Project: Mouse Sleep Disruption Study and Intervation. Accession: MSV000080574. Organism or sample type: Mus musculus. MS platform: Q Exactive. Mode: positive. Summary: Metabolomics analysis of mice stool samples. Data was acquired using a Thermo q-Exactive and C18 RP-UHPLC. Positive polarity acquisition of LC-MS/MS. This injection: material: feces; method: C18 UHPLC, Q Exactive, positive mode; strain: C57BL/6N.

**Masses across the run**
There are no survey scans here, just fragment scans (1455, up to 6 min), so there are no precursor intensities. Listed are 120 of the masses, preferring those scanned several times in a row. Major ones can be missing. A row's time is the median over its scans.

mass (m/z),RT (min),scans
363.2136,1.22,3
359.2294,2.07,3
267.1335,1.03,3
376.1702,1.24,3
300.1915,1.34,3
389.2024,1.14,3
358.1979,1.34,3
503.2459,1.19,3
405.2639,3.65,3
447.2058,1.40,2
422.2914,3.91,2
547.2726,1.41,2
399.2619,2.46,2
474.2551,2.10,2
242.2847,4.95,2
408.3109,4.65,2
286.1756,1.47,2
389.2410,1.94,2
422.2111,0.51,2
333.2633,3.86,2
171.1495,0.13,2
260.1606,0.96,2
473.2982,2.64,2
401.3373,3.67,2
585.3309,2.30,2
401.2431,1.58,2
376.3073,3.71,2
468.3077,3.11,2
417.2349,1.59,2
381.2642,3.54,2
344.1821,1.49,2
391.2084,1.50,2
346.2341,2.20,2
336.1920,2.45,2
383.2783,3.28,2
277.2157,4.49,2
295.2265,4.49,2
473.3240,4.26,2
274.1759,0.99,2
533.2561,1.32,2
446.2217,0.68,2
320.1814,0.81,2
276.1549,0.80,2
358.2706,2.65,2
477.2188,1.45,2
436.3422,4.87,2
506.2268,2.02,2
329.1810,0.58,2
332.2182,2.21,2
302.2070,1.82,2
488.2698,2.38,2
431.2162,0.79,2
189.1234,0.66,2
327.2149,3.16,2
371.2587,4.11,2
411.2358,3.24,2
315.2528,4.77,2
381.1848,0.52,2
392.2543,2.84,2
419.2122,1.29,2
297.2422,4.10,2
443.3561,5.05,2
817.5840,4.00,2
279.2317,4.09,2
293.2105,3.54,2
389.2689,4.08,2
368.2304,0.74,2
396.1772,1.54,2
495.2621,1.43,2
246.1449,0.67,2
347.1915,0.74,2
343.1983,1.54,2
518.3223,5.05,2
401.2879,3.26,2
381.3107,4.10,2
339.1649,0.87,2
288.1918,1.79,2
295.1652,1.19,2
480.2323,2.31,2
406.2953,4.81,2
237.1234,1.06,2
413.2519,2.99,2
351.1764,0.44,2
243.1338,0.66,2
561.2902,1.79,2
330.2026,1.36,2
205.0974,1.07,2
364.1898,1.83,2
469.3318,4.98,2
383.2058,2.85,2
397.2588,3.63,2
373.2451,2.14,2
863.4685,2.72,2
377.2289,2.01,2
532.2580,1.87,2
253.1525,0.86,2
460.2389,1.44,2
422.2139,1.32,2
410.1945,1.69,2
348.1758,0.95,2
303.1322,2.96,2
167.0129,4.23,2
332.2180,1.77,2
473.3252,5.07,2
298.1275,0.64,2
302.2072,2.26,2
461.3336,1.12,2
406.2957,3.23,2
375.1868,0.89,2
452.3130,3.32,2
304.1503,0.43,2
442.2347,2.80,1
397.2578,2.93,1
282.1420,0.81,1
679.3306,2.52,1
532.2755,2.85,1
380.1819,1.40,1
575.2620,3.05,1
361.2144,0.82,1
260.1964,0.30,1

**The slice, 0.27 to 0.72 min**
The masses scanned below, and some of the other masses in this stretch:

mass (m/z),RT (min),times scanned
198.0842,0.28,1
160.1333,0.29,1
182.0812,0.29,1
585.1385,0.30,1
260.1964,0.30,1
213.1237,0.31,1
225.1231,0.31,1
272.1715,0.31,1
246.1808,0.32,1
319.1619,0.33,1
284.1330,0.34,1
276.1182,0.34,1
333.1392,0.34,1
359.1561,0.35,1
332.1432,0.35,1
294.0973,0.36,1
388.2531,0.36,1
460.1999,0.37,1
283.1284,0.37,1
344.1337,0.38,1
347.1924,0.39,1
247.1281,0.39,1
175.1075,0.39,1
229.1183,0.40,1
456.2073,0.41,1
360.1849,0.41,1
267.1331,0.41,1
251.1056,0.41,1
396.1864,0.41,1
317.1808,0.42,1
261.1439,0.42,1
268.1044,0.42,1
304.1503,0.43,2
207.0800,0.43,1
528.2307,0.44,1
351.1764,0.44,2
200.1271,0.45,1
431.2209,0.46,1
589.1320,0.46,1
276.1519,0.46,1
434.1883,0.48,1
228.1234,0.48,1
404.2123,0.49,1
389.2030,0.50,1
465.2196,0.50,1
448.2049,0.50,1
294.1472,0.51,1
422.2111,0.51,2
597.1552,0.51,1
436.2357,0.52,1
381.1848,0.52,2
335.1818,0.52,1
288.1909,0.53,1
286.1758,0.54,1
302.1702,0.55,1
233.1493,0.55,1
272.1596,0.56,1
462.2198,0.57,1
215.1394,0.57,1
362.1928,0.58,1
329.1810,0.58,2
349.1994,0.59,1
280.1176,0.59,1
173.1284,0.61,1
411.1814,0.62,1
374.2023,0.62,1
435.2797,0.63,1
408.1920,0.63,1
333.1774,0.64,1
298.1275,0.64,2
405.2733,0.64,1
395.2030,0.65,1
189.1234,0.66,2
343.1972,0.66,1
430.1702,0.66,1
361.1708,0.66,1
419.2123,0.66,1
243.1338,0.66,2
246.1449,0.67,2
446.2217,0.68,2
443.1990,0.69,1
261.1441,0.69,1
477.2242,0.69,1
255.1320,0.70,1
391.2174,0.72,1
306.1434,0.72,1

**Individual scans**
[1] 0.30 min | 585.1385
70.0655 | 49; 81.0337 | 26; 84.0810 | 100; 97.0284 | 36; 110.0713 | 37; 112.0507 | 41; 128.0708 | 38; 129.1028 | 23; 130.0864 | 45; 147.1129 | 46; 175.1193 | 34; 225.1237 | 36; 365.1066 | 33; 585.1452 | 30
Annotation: Low-mass fragments fit 147.1129 C6H15N2O2+, 129.1028 C6H13N2O+, 84.0810 C5H10N+, 70.0655 C4H8N+.

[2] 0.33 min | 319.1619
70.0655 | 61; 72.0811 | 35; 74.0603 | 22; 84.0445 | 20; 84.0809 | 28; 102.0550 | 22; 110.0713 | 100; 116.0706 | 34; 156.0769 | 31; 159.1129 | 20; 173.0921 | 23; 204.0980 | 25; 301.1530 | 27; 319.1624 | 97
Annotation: Ion formula probably C12H23N4O6+. This scan alone may not settle the call. Confidence 0.75.
Fragment ions:
- m/z 70.0655 C4H8N+
- m/z 72.0811 C4H10N+
- m/z 74.0603 C3H8NO+
- m/z 84.0445 C4H6NO+
- m/z 84.0809 C5H10N+
- m/z 102.0550 C4H8NO2+
- m/z 110.0713 C5H8N3+
- m/z 116.0706 C5H10NO2+
- m/z 156.0769 C6H10N3O2+
- m/z 159.1129 C7H15N2O2+
- m/z 173.0921 C7H13N2O3+
- m/z 204.0980 C7H14N3O4+
- m/z 319.1624 C12H23N4O6+ (precursor)

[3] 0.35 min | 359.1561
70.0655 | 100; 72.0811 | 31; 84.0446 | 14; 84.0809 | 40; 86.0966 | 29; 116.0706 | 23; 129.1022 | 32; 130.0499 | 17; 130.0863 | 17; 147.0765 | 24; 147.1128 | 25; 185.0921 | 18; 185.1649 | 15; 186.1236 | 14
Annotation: Ranked ion formulas (unconfirmed): C14H23N4O7+, score 0.09. Low-mass fragments fit 147.1128 C6H15N2O2+, 147.0765 C5H11N2O3+, 130.0499 C5H8NO3+, 116.0706 C5H10NO2+, 86.0966 C5H12N+, 84.0809 C5H10N+, 84.0446 C4H6NO+, 72.0811 C4H10N+, 70.0655 C4H8N+.

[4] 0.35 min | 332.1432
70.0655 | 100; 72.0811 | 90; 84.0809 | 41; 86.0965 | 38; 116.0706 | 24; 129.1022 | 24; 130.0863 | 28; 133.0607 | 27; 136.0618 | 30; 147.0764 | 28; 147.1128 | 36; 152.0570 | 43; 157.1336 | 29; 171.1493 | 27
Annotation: Low-mass fragments fit 147.1128 C6H15N2O2+, 147.0764 C5H11N2O3+, 116.0706 C5H10NO2+, 86.0965 C5H12N+, 84.0809 C5H10N+, 72.0811 C4H10N+, 70.0655 C4H8N+.

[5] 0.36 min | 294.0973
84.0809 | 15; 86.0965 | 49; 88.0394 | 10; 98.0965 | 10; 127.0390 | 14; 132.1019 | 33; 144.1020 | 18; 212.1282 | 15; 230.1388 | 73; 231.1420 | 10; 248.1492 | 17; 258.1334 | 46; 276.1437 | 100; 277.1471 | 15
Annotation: Low-mass fragments fit 98.0965 C6H12N+, 88.0394 C3H6NO2+, 86.0965 C5H12N+, 84.0809 C5H10N+.

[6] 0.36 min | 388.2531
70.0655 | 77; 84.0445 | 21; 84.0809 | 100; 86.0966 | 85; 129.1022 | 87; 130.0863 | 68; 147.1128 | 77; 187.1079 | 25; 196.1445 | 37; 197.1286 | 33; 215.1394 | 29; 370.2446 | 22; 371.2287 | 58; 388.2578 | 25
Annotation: Ion formula C16H38NO9+; adduct and structure open. This scan alone may not settle the call. Confidence 0.91.
Fragment ions:
- m/z 370.2446 C16H36NO8+ (H2O lost)
- m/z 371.2287 C16H35O9+ (NH3 lost)
- m/z 388.2578 C16H38NO9+ (precursor)

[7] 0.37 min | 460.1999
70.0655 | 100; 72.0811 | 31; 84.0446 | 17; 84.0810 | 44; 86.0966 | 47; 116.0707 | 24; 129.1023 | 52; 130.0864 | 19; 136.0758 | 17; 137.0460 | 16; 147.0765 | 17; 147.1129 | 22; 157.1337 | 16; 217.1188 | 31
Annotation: Low-mass fragments fit 147.1129 C6H15N2O2+, 147.0765 C5H11N2O3+, 116.0707 C5H10NO2+, 86.0966 C5H12N+, 84.0810 C5H10N+, 84.0446 C4H6NO+, 72.0811 C4H10N+, 70.0655 C4H8N+.

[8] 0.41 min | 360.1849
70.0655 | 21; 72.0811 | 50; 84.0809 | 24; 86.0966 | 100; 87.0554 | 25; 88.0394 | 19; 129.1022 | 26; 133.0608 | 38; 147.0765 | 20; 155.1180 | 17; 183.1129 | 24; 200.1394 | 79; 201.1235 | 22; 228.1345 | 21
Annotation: Ion formula probably C13H30NO10+. This scan alone may not settle the call.

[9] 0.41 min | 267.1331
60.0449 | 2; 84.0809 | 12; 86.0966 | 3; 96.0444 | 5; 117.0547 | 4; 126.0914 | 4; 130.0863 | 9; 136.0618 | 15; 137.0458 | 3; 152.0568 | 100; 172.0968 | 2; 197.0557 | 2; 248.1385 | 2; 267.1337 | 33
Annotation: Ion formula probably C13H19N2O4+. This scan alone may not settle the call.

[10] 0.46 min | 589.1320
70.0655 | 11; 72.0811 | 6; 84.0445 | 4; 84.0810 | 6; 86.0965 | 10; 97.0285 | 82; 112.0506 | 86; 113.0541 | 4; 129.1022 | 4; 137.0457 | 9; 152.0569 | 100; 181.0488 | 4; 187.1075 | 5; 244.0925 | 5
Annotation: Low-mass fragments fit 86.0965 C5H12N+, 84.0810 C5H10N+, 72.0811 C4H10N+, 70.0655 C4H8N+.

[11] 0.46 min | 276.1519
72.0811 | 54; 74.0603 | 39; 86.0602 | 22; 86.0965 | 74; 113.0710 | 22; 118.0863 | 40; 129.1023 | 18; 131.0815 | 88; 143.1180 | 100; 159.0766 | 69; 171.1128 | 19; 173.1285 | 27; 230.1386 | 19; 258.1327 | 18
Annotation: Low-mass fragments fit 118.0863 C5H12NO2+, 86.0965 C5H12N+, 74.0603 C3H8NO+, 72.0811 C4H10N+.

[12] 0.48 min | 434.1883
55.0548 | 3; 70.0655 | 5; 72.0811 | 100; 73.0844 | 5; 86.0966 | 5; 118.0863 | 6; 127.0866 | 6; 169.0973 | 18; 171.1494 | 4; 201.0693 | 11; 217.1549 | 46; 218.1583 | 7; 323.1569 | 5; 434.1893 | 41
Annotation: C17H32N5O4S2+; most likely C17H31N5O4S2 as [M+H]+. No structure assigned. This scan alone may not settle the call. Confidence 0.79.
Fragment ions:
- m/z 70.0655 C4H8N+
- m/z 72.0811 C4H10N+
- m/z 86.0966 C5H12N+
- m/z 118.0863 C5H12NO2+
- m/z 127.0866 C6H11N2O+
- m/z 169.0973 C8H13N2O2+
- m/z 217.1549 C10H21N2O3+
- m/z 323.1569 C12H27N4O2S2+
- m/z 434.1893 C17H32N5O4S2+ (precursor)

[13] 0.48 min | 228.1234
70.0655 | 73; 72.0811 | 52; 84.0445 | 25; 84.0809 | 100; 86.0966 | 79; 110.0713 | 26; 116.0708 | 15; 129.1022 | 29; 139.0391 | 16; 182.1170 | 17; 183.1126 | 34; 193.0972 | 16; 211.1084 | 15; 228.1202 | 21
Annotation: Ion formula probably C11H18NO4+. Confidence 0.59.
Fragment ions:
- m/z 70.0655 C4H8N+
- m/z 72.0811 C4H10N+
- m/z 84.0445 C4H6NO+
- m/z 84.0809 C5H10N+
- m/z 86.0966 C5H12N+
- m/z 116.0708 C5H10NO2+
- m/z 139.0391 C7H7O3+ (C4H11NO lost)
- m/z 182.1170 C10H16NO2+ (CH2O2 lost)

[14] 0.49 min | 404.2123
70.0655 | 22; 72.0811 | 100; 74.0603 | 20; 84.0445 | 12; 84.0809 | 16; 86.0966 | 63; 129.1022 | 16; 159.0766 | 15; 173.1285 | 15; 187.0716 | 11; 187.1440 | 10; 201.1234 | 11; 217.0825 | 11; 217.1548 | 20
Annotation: Low-mass fragments fit 159.0766 C6H11N2O3+, 86.0966 C5H12N+, 84.0809 C5H10N+, 84.0445 C4H6NO+, 74.0603 C3H8NO+, 72.0811 C4H10N+, 70.0655 C4H8N+.

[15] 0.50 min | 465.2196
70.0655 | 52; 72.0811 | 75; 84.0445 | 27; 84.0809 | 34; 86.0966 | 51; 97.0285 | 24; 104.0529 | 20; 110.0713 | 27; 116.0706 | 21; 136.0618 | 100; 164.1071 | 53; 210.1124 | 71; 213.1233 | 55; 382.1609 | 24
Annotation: Ion formula probably C18H33N4O10+. Another ion of the same compound would help confirm this. Confidence 0.79.
Fragment ions:
- m/z 70.0655 C4H8N+
- m/z 72.0811 C4H10N+
- m/z 84.0445 C4H6NO+
- m/z 84.0809 C5H10N+
- m/z 86.0966 C5H12N+
- m/z 97.0285 C5H5O2+
- m/z 110.0713 C5H8N3+
- m/z 116.0706 C5H10NO2+
- m/z 164.1071 C10H14NO+
- m/z 210.1124 C11H16NO3+
- m/z 213.1233 C10H17N2O3+
- m/z 382.1609 C17H24N3O7+

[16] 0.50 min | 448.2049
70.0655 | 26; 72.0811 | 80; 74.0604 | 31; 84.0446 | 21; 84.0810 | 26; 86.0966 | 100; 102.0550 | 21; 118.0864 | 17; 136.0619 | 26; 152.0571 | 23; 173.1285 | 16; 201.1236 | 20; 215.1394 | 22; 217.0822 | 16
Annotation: Low-mass fragments fit 118.0864 C5H12NO2+, 102.0550 C4H8NO2+, 86.0966 C5H12N+, 84.0810 C5H10N+, 84.0446 C4H6NO+, 74.0604 C3H8NO+, 72.0811 C4H10N+, 70.0655 C4H8N+.

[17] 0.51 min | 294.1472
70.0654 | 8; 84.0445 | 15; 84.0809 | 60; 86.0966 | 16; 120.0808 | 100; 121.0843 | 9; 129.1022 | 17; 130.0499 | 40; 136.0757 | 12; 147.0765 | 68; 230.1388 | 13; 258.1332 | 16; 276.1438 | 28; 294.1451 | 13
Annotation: C14H20N3O4+; most likely C14H19N3O4 as [M+H]+. No structure assigned. Confidence 0.75.
Fragment ions:
- m/z 70.0654 C4H8N+
- m/z 84.0445 C4H6NO+
- m/z 84.0809 C5H10N+
- m/z 86.0966 C5H12N+
- m/z 129.1022 C6H13N2O+
- m/z 130.0499 C5H8NO3+
- m/z 136.0757 C8H10NO+
- m/z 147.0765 C5H11N2O3+
- m/z 294.1451 C14H20N3O4+ (precursor)

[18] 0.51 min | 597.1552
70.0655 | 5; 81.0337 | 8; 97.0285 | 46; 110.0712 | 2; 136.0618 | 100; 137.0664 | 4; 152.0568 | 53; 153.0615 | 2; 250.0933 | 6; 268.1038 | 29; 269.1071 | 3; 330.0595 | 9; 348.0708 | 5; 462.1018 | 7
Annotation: Tentatively Nc1ncnc2c1ncn2C1OC(COP(=O)(O)OC2C(CO)OC(n3cnc4c(N)ncnc43)C2O)C(O)C1O or a related isomer (C20H25N10O10P, [M+H]+). Confidence 0.52. Class: Purine nucleotides.
Fragment ions:
- m/z 70.0655 C4H8N+
- m/z 81.0337 C5H5O+
- m/z 97.0285 C5H5O2+
- m/z 136.0618 C5H6N5+
- m/z 152.0568 C5H6N5O+
Structure candidates for C20H25N10O10P [M+H]+, most likely first:
- Nc1ncnc2c1ncn2C1OC(COP(=O)(O)OC2C(CO)OC(n3cnc4c(N)ncnc43)C2O)C(O)C1O 0.32
- Nc1ncnc2c1ncn2C1OC(COP(=O)(O)OC2C(O)C(CO)OC2n2cnc3c(N)ncnc32)C(O)C1O 0.10
- Nc1ncnc2c1ncn2C1OC(COP(=O)(O)OCC2OC(n3cnc4c(N)ncnc43)C(O)C2O)C(O)C1O 0.04
- COC1OC(n2cnc3c(N)ncnc32)C(O)C1OP(=O)(O)OCC1OC(n2cnc3c(N)ncnc32)C(O)C1O 0.04
- none of these 0.50

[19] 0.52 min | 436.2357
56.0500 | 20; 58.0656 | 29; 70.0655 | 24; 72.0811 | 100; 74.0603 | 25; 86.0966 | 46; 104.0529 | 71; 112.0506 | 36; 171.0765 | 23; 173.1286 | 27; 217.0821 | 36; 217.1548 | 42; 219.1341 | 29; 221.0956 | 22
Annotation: Low-mass fragments fit 171.0765 C7H11N2O3+, 86.0966 C5H12N+, 74.0603 C3H8NO+, 72.0811 C4H10N+, 70.0655 C4H8N+, 58.0656 C3H8N+, 56.0500 C3H6N+.

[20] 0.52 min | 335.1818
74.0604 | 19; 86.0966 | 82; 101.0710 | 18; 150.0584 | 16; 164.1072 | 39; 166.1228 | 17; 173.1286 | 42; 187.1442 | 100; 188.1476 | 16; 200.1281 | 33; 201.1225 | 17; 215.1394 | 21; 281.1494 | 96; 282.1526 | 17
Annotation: Ranked ion formulas (unconfirmed): C14H27N2O7+, score 0.84. The first would be C14H26N2O7 as [M+H]+. Assuming C14H27N2O7+: assigned product ions: 281.1494 C14H21N2O4+, 215.1394 C10H19N2O3+, 201.1225 C9H17N2O3+, 200.1281 C10H18NO3+, 187.1442 C9H19N2O2+, 173.1286 C8H17N2O2+, 166.1228 C10H16NO+, 164.1072 C10H14NO+, 101.0710 C4H9N2O+, 86.0966 C5H12N+, 74.0604 C3H8NO+. Neutral losses: 3 H2O to 281.1494, C6H10O5 to 173.1286.

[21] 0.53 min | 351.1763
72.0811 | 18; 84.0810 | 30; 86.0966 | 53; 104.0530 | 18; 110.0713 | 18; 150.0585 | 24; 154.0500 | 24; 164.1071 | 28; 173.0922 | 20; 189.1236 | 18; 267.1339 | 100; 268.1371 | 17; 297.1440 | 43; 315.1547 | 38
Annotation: C14H27N2O8+; most likely C14H26N2O8 as [M+H]+. No structure assigned. This scan alone may not settle the call. Confidence 0.84.
Fragment ions:
- m/z 72.0811 C4H10N+
- m/z 84.0810 C5H10N+
- m/z 86.0966 C5H12N+
- m/z 154.0500 C7H8NO3+
- m/z 164.1071 C10H14NO+
- m/z 173.0922 C7H13N2O3+
- m/z 189.1236 C8H17N2O3+
- m/z 267.1339 C13H19N2O4+
- m/z 297.1440 C14H21N2O5+ (3 H2O lost)
- m/z 315.1547 C14H23N2O6+ (2 H2O lost)

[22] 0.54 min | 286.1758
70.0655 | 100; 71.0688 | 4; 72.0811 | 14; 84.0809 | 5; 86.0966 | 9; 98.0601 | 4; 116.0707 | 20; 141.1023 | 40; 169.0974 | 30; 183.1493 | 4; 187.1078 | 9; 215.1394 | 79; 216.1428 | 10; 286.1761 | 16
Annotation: Tentatively Ala-Pro-Val, CC(N)C(=O)N1CCCC1C(=O)NC(C(=O)O)C(C)C or a related isomer (C13H23N3O4, [M+H]+). Confidence 0.64.
Fragment ions:
- m/z 70.0655 C4H8N+
- m/z 72.0811 C4H10N+
- m/z 84.0809 C5H10N+
- m/z 86.0966 C5H12N+
- m/z 98.0601 C5H8NO+
- m/z 116.0707 C5H10NO2+
- m/z 141.1023 C7H13N2O+
- m/z 169.0974 C8H13N2O2+
- m/z 187.1078 C8H15N2O3+ (C5H9NO lost)
- m/z 215.1394 C10H19N2O3+ (C3H5NO lost)
- m/z 286.1761 C13H24N3O4+ (precursor)

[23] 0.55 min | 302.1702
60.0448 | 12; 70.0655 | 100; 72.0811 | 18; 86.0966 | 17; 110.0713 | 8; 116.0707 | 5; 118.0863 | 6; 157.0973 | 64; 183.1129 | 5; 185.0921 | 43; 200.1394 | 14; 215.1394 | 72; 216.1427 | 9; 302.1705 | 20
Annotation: [M+H]+ of C13H23N3O5; probably Ser-Pro-Val, CC(C)C(NC(=O)C1CCCN1C(=O)C(N)CO)C(=O)O or a near isomer. Confidence 0.71. Class: Carboxylic acids and derivatives.
Fragment ions:
- m/z 60.0448 C2H6NO+
- m/z 70.0655 C4H8N+
- m/z 72.0811 C4H10N+
- m/z 86.0966 C5H12N+
- m/z 110.0713 C5H8N3+
- m/z 116.0707 C5H10NO2+
- m/z 118.0863 C5H12NO2+
- m/z 157.0973 C7H13N2O2+
- m/z 183.1129 C9H15N2O2+
- m/z 185.0921 C8H13N2O3+
- m/z 200.1394 C9H18N3O2+
- m/z 215.1394 C10H19N2O3+ (C3H5NO2 lost)
- m/z 302.1705 C13H24N3O5+ (precursor)

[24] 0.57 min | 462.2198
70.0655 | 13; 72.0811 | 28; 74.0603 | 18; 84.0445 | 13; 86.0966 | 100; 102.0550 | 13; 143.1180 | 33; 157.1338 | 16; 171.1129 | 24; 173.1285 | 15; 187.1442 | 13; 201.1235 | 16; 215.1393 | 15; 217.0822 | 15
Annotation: Ion formula probably C18H32N5O9+. This scan alone may not settle the call. Confidence 0.69.
Fragment ions:
- m/z 70.0655 C4H8N+
- m/z 72.0811 C4H10N+
- m/z 74.0603 C3H8NO+
- m/z 84.0445 C4H6NO+
- m/z 86.0966 C5H12N+
- m/z 102.0550 C4H8NO2+
- m/z 143.1180 C7H15N2O+
- m/z 157.1338 C8H17N2O+
- m/z 171.1129 C8H15N2O2+
- m/z 173.1285 C8H17N2O2+
- m/z 187.1442 C9H19N2O2+
- m/z 201.1235 C9H17N2O3+
- m/z 215.1393 C10H19N2O3+
- m/z 217.0822 C8H13N2O5+

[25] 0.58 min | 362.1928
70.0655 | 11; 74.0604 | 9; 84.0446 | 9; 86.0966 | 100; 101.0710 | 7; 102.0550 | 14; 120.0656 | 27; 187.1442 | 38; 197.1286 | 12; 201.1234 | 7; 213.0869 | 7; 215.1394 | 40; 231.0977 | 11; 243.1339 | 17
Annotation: C15H28N3O7+; most likely C15H27N3O7 as [M+H]+. No structure assigned. Confidence 1.00. Class: Polypeptides.
Fragment ions:
- m/z 70.0655 C4H8N+
- m/z 74.0604 C3H8NO+
- m/z 84.0446 C4H6NO+
- m/z 86.0966 C5H12N+
- m/z 101.0710 C4H9N2O+
- m/z 102.0550 C4H8NO2+
- m/z 187.1442 C9H19N2O2+
- m/z 197.1286 C10H17N2O2+
- m/z 201.1234 C9H17N2O3+
- m/z 213.0869 C9H13N2O4+
- m/z 215.1394 C10H19N2O3+
- m/z 231.0977 C9H15N2O5+
- m/z 243.1339 C11H19N2O4+
Structure candidates for C15H27N3O7 [M+H]+, most likely first:
- Leu-Glu-Thr, CC(C)CC(N)C(=O)NC(CCC(=O)O)C(=O)NC(C(=O)O)C(C)O 0.09
- Ile-Glu-Thr, CCC(C)C(N)C(=O)NC(CCC(=O)O)C(=O)NC(C(=O)O)C(C)O 0.05
- Leu-Thr-Glu, CC(C)CC(N)C(=O)NC(C(=O)NC(CCC(=O)O)C(=O)O)C(C)O 0.04
- none of these 0.82

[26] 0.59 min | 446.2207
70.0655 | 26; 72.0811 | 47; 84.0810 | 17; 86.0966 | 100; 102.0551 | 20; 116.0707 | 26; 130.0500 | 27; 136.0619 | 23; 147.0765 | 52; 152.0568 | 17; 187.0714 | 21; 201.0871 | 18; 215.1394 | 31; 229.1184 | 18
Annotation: C18H32N5O8+; most likely C18H31N5O8 as [M+H]+. No structure assigned. Confidence 0.76.
Fragment ions:
- m/z 70.0655 C4H8N+
- m/z 72.0811 C4H10N+
- m/z 84.0810 C5H10N+
- m/z 86.0966 C5H12N+
- m/z 102.0551 C4H8NO2+
- m/z 116.0707 C5H10NO2+
- m/z 130.0500 C5H8NO3+
- m/z 136.0619 C5H6N5+
- m/z 147.0765 C5H11N2O3+
- m/z 152.0568 C5H6N5O+
- m/z 187.0714 C7H11N2O4+
- m/z 201.0871 C8H13N2O4+
- m/z 215.1394 C10H19N2O3+
- m/z 229.1184 C10H17N2O4+

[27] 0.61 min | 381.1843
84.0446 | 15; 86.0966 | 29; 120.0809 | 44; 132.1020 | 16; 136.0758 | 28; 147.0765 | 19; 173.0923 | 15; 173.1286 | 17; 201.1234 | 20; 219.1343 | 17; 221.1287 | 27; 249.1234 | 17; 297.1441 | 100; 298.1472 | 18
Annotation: Ion formula probably C15H29N2O9+. This scan alone may not settle the call. Confidence 0.69.
Fragment ions:
- m/z 84.0446 C4H6NO+
- m/z 86.0966 C5H12N+
- m/z 132.1020 C6H14NO2+
- m/z 136.0758 C8H10NO+
- m/z 147.0765 C5H11N2O3+
- m/z 173.0923 C7H13N2O3+
- m/z 173.1286 C8H17N2O2+
- m/z 201.1234 C9H17N2O3+
- m/z 219.1343 C9H19N2O4+
- m/z 221.1287 C12H17N2O2+
- m/z 249.1234 C13H17N2O3+
- m/z 297.1441 C14H21N2O5+

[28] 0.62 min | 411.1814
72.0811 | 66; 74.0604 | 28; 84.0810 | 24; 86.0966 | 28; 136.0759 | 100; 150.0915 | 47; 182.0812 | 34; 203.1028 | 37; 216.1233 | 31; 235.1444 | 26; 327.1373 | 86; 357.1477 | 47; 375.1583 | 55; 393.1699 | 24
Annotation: Neutral losses: H2O to 393.1699. Low-mass fragments fit 86.0966 C5H12N+, 84.0810 C5H10N+, 74.0604 C3H8NO+, 72.0811 C4H10N+.

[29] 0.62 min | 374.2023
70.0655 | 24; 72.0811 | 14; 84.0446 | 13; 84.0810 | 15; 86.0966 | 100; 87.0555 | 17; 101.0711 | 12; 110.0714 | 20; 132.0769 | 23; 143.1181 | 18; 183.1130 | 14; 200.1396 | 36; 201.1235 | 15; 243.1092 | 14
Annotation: C15H28N5O6+; most likely C15H27N5O6 as [M+H]+. No structure assigned. This scan alone may not settle the call. Confidence 0.75.
Fragment ions:
- m/z 70.0655 C4H8N+
- m/z 72.0811 C4H10N+
- m/z 84.0446 C4H6NO+
- m/z 84.0810 C5H10N+
- m/z 86.0966 C5H12N+
- m/z 87.0555 C3H7N2O+
- m/z 101.0711 C4H9N2O+
- m/z 110.0714 C5H8N3+
- m/z 132.0769 C4H10N3O2+
- m/z 143.1181 C7H15N2O+
- m/z 183.1130 C9H15N2O2+
- m/z 200.1396 C9H18N3O2+
- m/z 201.1235 C9H17N2O3+
- m/z 243.1092 C9H15N4O4+

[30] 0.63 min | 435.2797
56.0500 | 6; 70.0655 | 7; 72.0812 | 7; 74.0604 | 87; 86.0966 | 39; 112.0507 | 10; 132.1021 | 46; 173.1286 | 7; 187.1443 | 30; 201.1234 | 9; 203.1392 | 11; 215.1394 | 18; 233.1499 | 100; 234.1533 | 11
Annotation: Low-mass fragments fit 86.0966 C5H12N+, 74.0604 C3H8NO+, 72.0812 C4H10N+, 70.0655 C4H8N+, 56.0500 C3H6N+.

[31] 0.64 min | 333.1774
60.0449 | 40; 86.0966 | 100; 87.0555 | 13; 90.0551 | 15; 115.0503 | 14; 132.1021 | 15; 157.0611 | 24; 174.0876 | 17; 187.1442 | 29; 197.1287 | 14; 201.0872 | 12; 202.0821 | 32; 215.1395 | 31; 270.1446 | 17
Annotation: Tentatively Leu-Asn-Ser, CC(C)CC(N)C(=O)NC(CC(N)=O)C(=O)NC(CO)C(=O)O or a related isomer (C13H24N4O6, [M+H]+). Confidence 0.51.
Fragment ions:
- m/z 60.0449 C2H6NO+
- m/z 86.0966 C5H12N+
- m/z 87.0555 C3H7N2O+
- m/z 90.0551 C3H8NO2+
- m/z 115.0503 C4H7N2O2+
- m/z 132.1021 C6H14NO2+
- m/z 157.0611 C6H9N2O3+
- m/z 174.0876 C6H12N3O3+
- m/z 187.1442 C9H19N2O2+
- m/z 197.1287 C10H17N2O2+
- m/z 201.0872 C8H13N2O4+
- m/z 202.0821 C7H12N3O4+
- m/z 215.1395 C10H19N2O3+
- m/z 270.1446 C12H20N3O4+ (CH5NO2 lost)

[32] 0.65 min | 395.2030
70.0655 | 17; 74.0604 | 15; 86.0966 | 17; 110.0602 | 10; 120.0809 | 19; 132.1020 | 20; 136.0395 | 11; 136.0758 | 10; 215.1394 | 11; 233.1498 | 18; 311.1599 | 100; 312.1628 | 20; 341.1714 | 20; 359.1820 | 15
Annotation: C16H31N2O9+; most likely C16H30N2O9 as [M+H]+. No structure assigned. Confidence 0.85. Class: Carboxylic acids and derivatives.
Fragment ions:
- m/z 70.0655 C4H8N+
- m/z 74.0604 C3H8NO+
- m/z 86.0966 C5H12N+
- m/z 110.0602 C6H8NO+
- m/z 132.1020 C6H14NO2+
- m/z 136.0395 C7H6NO2+
- m/z 136.0758 C8H10NO+
- m/z 215.1394 C10H19N2O3+
- m/z 233.1498 C10H21N2O4+
- m/z 311.1599 C15H23N2O5+
- m/z 341.1714 C16H25N2O6+ (3 H2O lost)
- m/z 359.1820 C16H27N2O7+ (2 H2O lost)

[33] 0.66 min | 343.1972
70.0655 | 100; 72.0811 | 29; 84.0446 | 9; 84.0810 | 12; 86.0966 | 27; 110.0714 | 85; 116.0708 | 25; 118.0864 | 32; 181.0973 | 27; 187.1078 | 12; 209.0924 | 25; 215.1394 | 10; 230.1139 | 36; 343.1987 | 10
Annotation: C15H27N4O5+; most likely C15H26N4O5 as [M+H]+. No structure assigned. This scan alone may not settle the call. Confidence 0.92.
Fragment ions:
- m/z 70.0655 C4H8N+
- m/z 72.0811 C4H10N+
- m/z 84.0446 C4H6NO+
- m/z 84.0810 C5H10N+
- m/z 86.0966 C5H12N+
- m/z 110.0714 C5H8N3+
- m/z 116.0708 C5H10NO2+
- m/z 118.0864 C5H12NO2+
- m/z 181.0973 C9H13N2O2+
- m/z 187.1078 C8H15N2O3+
- m/z 209.0924 C10H13N2O3+
- m/z 215.1394 C10H19N2O3+
- m/z 230.1139 C9H16N3O4+
- m/z 343.1987 C15H27N4O5+ (precursor)

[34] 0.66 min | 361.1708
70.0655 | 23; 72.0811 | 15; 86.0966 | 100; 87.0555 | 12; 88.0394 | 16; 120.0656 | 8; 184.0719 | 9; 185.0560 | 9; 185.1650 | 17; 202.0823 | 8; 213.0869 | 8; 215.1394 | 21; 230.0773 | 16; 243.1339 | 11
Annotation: Tentatively Asn-Asp-Ile, CCC(C)C(NC(=O)C(CC(=O)O)NC(=O)C(N)CC(N)=O)C(=O)O or a related isomer (C14H24N4O7, [M+H]+). Confidence 0.52. Class: Polypeptides.
Fragment ions:
- m/z 70.0655 C4H8N+
- m/z 72.0811 C4H10N+
- m/z 86.0966 C5H12N+
- m/z 87.0555 C3H7N2O+
- m/z 88.0394 C3H6NO2+
- m/z 184.0719 C7H10N3O3+
- m/z 185.0560 C7H9N2O4+
- m/z 185.1650 C10H21N2O+
- m/z 202.0823 C7H12N3O4+
- m/z 213.0869 C9H13N2O4+
- m/z 215.1394 C10H19N2O3+
- m/z 230.0773 C8H12N3O5+
- m/z 243.1339 C11H19N2O4+
Structure candidates for C14H24N4O7 [M+H]+, most likely first:
- Asn-Asp-Ile, CCC(C)C(NC(=O)C(CC(=O)O)NC(=O)C(N)CC(N)=O)C(=O)O 0.31
- Asn-Asp-Leu, CC(C)CC(NC(=O)C(CC(=O)O)NC(=O)C(N)CC(N)=O)C(=O)O 0.06
- none of these 0.63

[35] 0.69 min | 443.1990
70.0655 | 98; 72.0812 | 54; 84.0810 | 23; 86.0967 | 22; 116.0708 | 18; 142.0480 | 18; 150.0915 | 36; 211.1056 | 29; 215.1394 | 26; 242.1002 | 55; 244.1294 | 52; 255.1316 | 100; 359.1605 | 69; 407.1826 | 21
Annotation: Low-mass fragments fit 116.0708 C5H10NO2+, 86.0967 C5H12N+, 84.0810 C5H10N+, 72.0812 C4H10N+, 70.0655 C4H8N+.

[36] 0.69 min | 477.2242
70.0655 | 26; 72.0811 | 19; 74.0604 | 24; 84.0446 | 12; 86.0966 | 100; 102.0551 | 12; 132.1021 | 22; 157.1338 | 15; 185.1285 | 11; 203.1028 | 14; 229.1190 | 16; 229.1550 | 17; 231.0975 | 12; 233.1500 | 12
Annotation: Low-mass fragments fit 102.0551 C4H8NO2+, 86.0966 C5H12N+, 84.0446 C4H6NO+, 74.0604 C3H8NO+, 72.0811 C4H10N+, 70.0655 C4H8N+.

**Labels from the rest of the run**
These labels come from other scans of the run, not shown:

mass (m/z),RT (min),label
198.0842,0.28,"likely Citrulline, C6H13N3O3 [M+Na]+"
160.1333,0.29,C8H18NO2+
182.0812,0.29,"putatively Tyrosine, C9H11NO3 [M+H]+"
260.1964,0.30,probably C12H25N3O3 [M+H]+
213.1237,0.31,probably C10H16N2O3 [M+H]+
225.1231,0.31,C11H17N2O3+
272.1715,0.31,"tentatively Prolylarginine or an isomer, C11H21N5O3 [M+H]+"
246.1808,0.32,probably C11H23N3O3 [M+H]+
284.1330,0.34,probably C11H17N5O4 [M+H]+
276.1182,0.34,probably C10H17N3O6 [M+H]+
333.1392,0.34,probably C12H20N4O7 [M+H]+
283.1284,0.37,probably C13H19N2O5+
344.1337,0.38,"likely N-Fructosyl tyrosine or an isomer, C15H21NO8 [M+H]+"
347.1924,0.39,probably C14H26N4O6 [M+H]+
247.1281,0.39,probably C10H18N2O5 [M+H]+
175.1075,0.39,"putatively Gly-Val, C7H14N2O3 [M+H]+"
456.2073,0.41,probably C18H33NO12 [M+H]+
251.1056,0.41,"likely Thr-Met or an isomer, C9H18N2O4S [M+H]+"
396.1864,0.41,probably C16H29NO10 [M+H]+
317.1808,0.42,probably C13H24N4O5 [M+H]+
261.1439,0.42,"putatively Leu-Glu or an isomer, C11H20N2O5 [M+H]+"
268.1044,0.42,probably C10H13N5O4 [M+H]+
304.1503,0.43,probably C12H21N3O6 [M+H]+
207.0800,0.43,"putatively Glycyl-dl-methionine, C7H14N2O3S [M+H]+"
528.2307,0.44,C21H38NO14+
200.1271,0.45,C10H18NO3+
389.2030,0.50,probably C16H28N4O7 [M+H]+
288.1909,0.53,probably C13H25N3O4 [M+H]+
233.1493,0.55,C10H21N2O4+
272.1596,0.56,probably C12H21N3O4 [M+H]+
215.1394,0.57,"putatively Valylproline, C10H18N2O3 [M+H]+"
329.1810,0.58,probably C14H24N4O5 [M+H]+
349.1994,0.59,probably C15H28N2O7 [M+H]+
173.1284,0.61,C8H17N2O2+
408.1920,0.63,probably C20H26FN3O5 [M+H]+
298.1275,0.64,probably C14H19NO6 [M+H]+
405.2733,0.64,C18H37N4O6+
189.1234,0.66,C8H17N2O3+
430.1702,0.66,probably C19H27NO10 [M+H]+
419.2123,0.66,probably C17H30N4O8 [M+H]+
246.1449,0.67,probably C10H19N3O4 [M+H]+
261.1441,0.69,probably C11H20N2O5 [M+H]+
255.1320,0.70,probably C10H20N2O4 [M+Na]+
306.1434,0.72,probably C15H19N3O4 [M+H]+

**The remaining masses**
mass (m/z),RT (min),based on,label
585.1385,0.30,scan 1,unknown
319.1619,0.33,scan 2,tentatively C12H23N4O6+
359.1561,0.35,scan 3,unknown
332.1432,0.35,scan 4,unknown
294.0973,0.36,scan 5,unknown
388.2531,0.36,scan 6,probably C16H38NO9+
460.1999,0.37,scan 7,unknown
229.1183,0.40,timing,probably [M+H-H2O]+ of the molecule that gives 247.1281 (C10H18N2O5)
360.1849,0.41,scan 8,tentatively C13H30NO10+
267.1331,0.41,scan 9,tentatively C13H19N2O4+
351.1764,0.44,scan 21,probably C14H26N2O8 [M+H]+
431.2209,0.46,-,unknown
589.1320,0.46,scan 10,unknown
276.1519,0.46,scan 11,unknown
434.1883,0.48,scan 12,probably C17H31N5O4S2 [M+H]+
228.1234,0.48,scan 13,tentatively C11H18NO4+
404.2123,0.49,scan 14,unknown
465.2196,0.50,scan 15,tentatively C18H33N4O10+
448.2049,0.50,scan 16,unknown
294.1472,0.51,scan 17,probably C14H19N3O4 [M+H]+
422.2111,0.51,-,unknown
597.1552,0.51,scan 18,"tentatively Nc1ncnc2c1ncn2C1OC(COP(=O)(O)OC2C(CO)OC(n3cnc4c(N)ncnc43)C2O)C(O)C1O or an isomer, C20H25N10O10P [M+H]+"
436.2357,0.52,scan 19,unknown
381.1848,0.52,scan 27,tentatively C15H29N2O9+
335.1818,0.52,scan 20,unknown
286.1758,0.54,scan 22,"tentatively Ala-Pro-Val or an isomer, C13H23N3O4 [M+H]+"
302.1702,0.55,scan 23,"likely Ser-Pro-Val or an isomer, C13H23N3O5 [M+H]+"
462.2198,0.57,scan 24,tentatively C18H32N5O9+
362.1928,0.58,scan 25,probably C15H27N3O7 [M+H]+
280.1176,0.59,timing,probably [M+H-H2O]+ of the molecule that gives 298.1275 (C14H19NO6)
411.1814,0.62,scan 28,unknown
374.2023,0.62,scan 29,probably C15H27N5O6 [M+H]+
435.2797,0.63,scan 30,unknown
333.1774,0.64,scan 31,"tentatively Leu-Asn-Ser or an isomer, C13H24N4O6 [M+H]+"
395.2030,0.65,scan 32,probably C16H30N2O9 [M+H]+
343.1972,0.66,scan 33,probably C15H26N4O5 [M+H]+
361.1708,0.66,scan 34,"tentatively Asn-Asp-Ile or an isomer, C14H24N4O7 [M+H]+"
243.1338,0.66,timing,probably [M+H-H2O]+ of the molecule that gives 261.1441 (C11H20N2O5)
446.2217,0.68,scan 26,probably C18H31N5O8 [M+H]+
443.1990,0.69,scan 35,unknown
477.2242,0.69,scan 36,unknown
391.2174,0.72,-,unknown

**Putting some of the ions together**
- At 0.39 min, 2 masses probably come from one molecule, C10H18N2O5: 247.1281 [M+H]+ and 229.1183 [M+H-H2O]+.
- At 0.64 min, 2 masses probably come from one molecule, C14H19NO6: 298.1275 [M+H]+ and 280.1176 [M+H-H2O]+.
- At 0.69 min, 2 masses probably come from one molecule, C11H20N2O5: 261.1441 [M+H]+ and 243.1338 [M+H-H2O]+.